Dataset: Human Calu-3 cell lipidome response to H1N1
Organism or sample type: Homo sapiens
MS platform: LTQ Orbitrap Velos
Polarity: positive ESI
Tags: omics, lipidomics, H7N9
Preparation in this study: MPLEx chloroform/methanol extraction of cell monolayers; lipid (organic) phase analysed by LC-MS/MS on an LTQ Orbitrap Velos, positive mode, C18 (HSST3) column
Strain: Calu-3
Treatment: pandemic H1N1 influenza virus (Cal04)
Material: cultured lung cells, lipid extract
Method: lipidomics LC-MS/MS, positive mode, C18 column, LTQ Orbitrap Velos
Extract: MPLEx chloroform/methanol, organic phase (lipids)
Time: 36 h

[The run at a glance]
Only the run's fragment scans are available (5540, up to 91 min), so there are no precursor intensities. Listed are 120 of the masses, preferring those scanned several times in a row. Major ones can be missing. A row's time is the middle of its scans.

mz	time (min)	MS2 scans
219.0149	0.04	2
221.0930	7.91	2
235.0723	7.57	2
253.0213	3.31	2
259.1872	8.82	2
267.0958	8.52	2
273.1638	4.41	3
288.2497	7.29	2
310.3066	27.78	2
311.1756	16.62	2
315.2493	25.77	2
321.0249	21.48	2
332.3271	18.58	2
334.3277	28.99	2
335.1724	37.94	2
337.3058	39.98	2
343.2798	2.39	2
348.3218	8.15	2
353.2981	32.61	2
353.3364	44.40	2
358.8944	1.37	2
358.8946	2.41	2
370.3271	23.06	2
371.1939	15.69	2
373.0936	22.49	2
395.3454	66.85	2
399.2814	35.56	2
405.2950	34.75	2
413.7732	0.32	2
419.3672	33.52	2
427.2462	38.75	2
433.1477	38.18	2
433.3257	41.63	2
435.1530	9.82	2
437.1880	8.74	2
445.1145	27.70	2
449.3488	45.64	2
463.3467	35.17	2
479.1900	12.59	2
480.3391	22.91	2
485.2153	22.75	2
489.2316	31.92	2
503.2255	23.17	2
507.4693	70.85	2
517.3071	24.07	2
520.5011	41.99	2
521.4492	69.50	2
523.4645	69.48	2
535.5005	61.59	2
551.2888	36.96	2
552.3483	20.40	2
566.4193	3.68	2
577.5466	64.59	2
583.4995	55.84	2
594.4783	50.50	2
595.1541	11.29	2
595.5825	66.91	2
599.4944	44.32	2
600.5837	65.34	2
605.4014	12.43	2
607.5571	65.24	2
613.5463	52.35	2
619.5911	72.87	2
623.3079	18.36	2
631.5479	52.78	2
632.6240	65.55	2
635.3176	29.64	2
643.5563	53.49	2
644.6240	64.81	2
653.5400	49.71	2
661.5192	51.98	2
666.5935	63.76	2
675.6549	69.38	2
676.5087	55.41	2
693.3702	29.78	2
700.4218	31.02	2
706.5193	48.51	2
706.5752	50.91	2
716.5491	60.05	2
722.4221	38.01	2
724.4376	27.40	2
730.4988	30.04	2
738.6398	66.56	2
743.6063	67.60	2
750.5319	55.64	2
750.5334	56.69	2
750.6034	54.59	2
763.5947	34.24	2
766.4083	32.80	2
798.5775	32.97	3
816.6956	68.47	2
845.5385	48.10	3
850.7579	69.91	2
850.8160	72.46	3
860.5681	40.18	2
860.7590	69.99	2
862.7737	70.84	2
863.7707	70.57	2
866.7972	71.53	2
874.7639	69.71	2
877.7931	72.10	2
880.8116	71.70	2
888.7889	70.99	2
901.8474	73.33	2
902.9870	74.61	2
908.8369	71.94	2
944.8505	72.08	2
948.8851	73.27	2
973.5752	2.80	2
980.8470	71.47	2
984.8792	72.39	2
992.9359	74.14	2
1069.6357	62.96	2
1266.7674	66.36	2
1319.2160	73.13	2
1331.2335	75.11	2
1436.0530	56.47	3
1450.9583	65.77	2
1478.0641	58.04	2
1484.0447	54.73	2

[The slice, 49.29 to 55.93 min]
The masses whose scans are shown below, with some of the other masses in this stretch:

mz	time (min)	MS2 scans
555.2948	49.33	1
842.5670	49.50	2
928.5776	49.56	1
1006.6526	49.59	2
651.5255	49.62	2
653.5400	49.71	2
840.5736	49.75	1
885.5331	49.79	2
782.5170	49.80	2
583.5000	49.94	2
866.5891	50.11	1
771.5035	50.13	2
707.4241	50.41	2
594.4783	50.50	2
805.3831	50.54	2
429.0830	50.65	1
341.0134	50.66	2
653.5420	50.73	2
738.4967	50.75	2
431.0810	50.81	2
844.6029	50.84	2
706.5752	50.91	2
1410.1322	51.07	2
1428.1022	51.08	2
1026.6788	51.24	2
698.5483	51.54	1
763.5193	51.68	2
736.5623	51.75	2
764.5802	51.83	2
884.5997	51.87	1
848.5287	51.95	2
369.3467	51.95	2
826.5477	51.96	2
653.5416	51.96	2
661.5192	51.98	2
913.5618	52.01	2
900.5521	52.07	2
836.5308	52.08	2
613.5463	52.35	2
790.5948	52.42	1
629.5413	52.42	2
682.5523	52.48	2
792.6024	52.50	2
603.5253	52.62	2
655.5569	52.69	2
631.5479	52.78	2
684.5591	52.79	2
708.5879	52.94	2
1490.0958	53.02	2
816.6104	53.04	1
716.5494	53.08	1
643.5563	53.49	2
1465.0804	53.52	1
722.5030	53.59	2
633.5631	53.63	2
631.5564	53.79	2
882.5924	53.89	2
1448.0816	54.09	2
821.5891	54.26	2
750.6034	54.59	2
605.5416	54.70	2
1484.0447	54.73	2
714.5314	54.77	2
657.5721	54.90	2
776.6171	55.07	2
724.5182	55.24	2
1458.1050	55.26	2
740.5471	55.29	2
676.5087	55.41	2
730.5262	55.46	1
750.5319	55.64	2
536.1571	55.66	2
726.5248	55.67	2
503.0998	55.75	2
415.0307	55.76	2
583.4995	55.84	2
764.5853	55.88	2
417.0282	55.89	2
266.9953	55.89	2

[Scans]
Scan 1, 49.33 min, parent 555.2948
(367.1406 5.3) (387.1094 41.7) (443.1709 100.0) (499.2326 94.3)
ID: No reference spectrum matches. Formula candidates: C32H43O8+ 0.78. Losses from the precursor: C4H8 to 499.2326.

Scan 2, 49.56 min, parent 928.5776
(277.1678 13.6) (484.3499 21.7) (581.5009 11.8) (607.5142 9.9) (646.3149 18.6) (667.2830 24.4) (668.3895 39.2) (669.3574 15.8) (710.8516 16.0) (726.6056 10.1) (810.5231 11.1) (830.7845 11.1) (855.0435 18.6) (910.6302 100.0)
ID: Tentative composition C52H82NO13+. A better scan would help confirm this.

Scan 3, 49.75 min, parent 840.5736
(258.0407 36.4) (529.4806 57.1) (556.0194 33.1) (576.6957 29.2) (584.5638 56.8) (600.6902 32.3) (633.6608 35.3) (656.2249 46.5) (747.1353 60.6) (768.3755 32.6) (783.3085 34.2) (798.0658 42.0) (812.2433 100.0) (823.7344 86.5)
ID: Tentative composition C46H83NO10P+. A better scan would help confirm this. Much of the strong signal is not assigned to this ion.

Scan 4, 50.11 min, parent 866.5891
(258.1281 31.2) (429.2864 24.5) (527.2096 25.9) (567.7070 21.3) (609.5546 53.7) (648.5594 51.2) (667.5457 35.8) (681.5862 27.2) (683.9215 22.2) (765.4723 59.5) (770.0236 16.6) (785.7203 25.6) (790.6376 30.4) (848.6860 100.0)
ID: Tentative composition C48H85NO10P+.

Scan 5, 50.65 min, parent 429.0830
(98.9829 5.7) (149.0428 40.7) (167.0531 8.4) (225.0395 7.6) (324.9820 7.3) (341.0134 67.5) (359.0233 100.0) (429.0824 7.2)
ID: Likely magnesium adduct ion: MgC18H19N3O6S+.

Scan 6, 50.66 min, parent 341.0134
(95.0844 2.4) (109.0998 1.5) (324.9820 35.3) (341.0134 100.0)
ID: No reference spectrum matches. Formula candidates: C19H11Cl2O2+ 0.13.

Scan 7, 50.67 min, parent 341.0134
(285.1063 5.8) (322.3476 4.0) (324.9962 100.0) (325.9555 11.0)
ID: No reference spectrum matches. Formula candidates: C13H14BrN2O4+ 0.12.

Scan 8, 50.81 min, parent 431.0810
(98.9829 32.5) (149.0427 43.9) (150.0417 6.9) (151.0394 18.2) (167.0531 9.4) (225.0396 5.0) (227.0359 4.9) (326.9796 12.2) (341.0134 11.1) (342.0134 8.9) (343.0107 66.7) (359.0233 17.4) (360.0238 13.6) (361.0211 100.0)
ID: Reads as inorganic or metal-containing ion. A better scan would help confirm this.

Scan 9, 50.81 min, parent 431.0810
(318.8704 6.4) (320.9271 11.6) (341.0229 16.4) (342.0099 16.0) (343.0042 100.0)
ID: Reads as inorganic or metal-containing ion. A better scan would help confirm this.

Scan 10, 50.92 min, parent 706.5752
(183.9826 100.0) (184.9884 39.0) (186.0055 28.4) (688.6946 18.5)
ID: Composition C39H81NO7P+; not identified further. A better scan would help confirm this. Much of the strong signal is not assigned to this ion.

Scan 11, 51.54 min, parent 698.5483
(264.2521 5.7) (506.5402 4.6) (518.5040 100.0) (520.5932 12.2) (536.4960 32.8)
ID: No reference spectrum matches. Formula candidates: C40H77NO6P+ 0.49. Losses from the precursor: C6H10O5 to 536.4960.

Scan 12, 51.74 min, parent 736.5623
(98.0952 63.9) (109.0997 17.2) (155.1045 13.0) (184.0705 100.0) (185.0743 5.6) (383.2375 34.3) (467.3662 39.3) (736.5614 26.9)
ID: Tentative composition C43H79NO6P+.

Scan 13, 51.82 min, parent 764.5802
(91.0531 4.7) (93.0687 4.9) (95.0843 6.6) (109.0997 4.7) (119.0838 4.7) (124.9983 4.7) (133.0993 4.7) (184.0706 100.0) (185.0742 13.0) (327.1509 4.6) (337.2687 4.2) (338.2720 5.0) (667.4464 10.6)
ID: Tentative composition C41H83NO9P+. A better scan would help confirm this.

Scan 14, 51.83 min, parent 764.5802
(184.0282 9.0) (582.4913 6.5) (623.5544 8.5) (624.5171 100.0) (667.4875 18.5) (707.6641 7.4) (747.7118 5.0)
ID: Probably PS O-35:0, C41H82NO9P, as [M+H]+. A better scan would help confirm this.

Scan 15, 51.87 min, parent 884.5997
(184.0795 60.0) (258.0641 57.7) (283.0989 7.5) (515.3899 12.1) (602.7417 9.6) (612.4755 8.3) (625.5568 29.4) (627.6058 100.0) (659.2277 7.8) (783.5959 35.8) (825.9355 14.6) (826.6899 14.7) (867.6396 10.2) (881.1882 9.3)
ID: Tentative composition C48H87NO11P+. A better scan would help confirm this.

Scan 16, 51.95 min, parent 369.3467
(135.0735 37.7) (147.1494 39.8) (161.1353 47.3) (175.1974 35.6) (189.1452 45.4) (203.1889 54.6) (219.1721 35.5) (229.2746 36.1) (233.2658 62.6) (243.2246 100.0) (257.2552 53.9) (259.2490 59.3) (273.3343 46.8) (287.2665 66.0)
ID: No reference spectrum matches. No confident formula. Fragments with one fitting formula: 147.1494 C7H19N2O+.

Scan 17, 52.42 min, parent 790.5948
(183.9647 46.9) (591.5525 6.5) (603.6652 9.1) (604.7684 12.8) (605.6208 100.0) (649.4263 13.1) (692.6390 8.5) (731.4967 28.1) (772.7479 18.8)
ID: A weak lead: PS O-37:1, C43H84NO9P, [M+H]+. A better scan would help confirm this.

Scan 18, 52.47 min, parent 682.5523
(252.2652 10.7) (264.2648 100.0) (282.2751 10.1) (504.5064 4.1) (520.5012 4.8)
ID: Reads as inorganic or metal-containing ion. A better scan would help confirm this.

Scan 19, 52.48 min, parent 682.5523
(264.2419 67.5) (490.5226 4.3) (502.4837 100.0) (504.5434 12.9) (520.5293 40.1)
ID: Reads as inorganic or metal-containing ion. A better scan would help confirm this.

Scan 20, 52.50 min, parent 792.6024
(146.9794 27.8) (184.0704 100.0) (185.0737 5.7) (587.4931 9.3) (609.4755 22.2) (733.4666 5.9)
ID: Tentative composition C43H85NO9P+. The selected precursor is its M+2 isotope peak.

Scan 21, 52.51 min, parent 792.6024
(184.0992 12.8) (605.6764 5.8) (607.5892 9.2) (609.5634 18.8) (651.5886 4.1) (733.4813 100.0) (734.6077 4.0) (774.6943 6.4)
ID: Tentative composition C43H85NO9P+. The selected precursor is its M+2 isotope peak.

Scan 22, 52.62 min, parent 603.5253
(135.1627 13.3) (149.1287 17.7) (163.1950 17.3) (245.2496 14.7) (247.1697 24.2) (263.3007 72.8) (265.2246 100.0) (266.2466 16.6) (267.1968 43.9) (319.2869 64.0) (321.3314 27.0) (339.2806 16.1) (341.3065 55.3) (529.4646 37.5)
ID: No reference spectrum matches. No confident formula.

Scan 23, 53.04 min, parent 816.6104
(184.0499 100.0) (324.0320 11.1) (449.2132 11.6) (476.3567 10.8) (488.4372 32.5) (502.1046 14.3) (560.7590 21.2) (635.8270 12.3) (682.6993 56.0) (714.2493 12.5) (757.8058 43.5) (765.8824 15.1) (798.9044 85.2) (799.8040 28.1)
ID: Tentative composition C45H87NO9P+. A better scan would help confirm this.

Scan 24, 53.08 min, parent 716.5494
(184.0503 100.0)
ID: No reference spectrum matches. Formula candidates: C40H80NO5P2+ 0.11.

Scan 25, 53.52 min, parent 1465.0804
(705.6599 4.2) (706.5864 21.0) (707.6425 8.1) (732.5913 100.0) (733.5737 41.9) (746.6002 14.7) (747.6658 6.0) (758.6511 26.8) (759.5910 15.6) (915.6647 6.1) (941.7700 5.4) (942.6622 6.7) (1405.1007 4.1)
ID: Tentative composition C82H152N3O14P2+. Another ion of the same compound would help confirm this. Much of the strong signal is not assigned to this ion.

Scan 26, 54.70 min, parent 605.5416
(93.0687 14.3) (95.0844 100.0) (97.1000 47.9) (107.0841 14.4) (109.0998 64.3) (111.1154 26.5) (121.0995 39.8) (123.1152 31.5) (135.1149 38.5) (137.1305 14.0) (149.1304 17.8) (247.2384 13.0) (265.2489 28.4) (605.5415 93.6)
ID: Tentative composition C39H71O4+. The selected precursor is its M+2 isotope peak.

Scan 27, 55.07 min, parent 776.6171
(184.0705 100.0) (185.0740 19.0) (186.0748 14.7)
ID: Tentative composition C43H87NO8P+. A better scan would help confirm this.

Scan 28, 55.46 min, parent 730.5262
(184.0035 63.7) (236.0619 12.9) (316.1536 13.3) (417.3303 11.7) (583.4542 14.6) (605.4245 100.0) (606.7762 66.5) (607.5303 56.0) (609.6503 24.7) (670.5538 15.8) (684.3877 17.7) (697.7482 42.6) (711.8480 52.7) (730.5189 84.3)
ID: Tentative composition C44H68N5O4+.

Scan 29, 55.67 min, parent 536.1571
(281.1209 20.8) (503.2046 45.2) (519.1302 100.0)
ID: Reads as siloxane background ion. A better scan would help confirm this.

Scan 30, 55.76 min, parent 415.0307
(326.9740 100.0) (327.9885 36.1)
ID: Reads as inorganic or metal-containing ion. A better scan would help confirm this.

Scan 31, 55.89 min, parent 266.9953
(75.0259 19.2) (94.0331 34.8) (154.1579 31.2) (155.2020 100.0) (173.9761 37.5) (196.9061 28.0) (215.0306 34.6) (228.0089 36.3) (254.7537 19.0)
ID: Reads as inorganic or metal-containing ion. A better scan would help confirm this.

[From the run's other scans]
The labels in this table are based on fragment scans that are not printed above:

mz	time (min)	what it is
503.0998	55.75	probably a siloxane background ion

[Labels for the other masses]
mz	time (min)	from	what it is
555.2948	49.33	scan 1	unlabelled
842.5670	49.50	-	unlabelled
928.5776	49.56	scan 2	tentatively C52H82NO13+
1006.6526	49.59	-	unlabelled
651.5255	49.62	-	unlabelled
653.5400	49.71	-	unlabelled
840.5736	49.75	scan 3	tentatively C46H83NO10P+ (the spectrum may be mixed)
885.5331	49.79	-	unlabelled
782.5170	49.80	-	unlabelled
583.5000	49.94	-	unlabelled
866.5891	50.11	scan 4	tentatively C48H85NO10P+
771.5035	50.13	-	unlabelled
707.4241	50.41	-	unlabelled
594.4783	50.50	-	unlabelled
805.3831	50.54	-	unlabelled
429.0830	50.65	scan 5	probably a magnesium adduct ion
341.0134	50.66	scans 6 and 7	unlabelled
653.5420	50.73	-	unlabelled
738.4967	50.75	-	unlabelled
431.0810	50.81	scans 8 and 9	probably an inorganic or metal-containing ion
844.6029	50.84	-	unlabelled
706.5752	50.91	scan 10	probably C39H81NO7P+ (the spectrum may be mixed)
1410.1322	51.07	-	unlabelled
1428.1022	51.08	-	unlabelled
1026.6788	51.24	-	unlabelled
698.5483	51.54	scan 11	unlabelled
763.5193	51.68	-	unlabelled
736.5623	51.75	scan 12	tentatively C43H79NO6P+
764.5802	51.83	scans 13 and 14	likely PS O-35:0, C41H82NO9P [M+H]+
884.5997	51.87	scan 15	tentatively C48H87NO11P+
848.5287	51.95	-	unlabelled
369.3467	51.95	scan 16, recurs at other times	unlabelled (perhaps background, or a peak's tail)
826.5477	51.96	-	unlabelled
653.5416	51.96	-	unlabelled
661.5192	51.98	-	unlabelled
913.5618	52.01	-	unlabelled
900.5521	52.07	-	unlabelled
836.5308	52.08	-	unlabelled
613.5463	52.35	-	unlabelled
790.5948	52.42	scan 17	tentatively PS O-37:1, C43H84NO9P [M+H]+
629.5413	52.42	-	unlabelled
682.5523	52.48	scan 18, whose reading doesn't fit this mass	unlabelled
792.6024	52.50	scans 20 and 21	perhaps an isotope peak of C43H85NO9P+
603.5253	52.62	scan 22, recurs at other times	unlabelled (perhaps background, or a peak's tail)
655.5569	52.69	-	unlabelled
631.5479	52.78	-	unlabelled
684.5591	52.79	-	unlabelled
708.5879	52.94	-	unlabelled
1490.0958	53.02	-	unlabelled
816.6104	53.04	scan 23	tentatively C45H87NO9P+
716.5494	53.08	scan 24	unlabelled
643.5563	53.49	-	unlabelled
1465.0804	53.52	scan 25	tentatively C82H152N3O14P2+ (the spectrum may be mixed)
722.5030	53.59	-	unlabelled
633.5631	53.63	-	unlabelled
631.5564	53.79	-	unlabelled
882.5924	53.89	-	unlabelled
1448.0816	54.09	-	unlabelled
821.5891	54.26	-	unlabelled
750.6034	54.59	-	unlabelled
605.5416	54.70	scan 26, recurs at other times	perhaps an isotope peak of C39H71O4+ (perhaps background, or a peak's tail)
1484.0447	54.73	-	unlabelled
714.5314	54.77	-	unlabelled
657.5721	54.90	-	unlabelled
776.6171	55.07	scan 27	tentatively C43H87NO8P+
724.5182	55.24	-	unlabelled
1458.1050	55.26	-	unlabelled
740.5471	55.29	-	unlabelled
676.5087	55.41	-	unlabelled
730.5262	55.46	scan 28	tentatively C44H68N5O4+
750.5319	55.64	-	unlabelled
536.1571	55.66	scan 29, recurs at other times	probably a siloxane background ion (perhaps background, or a peak's tail)
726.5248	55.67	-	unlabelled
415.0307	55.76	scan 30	probably an inorganic or metal-containing ion
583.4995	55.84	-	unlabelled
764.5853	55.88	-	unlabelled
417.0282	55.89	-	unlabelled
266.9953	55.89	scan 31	probably an inorganic or metal-containing ion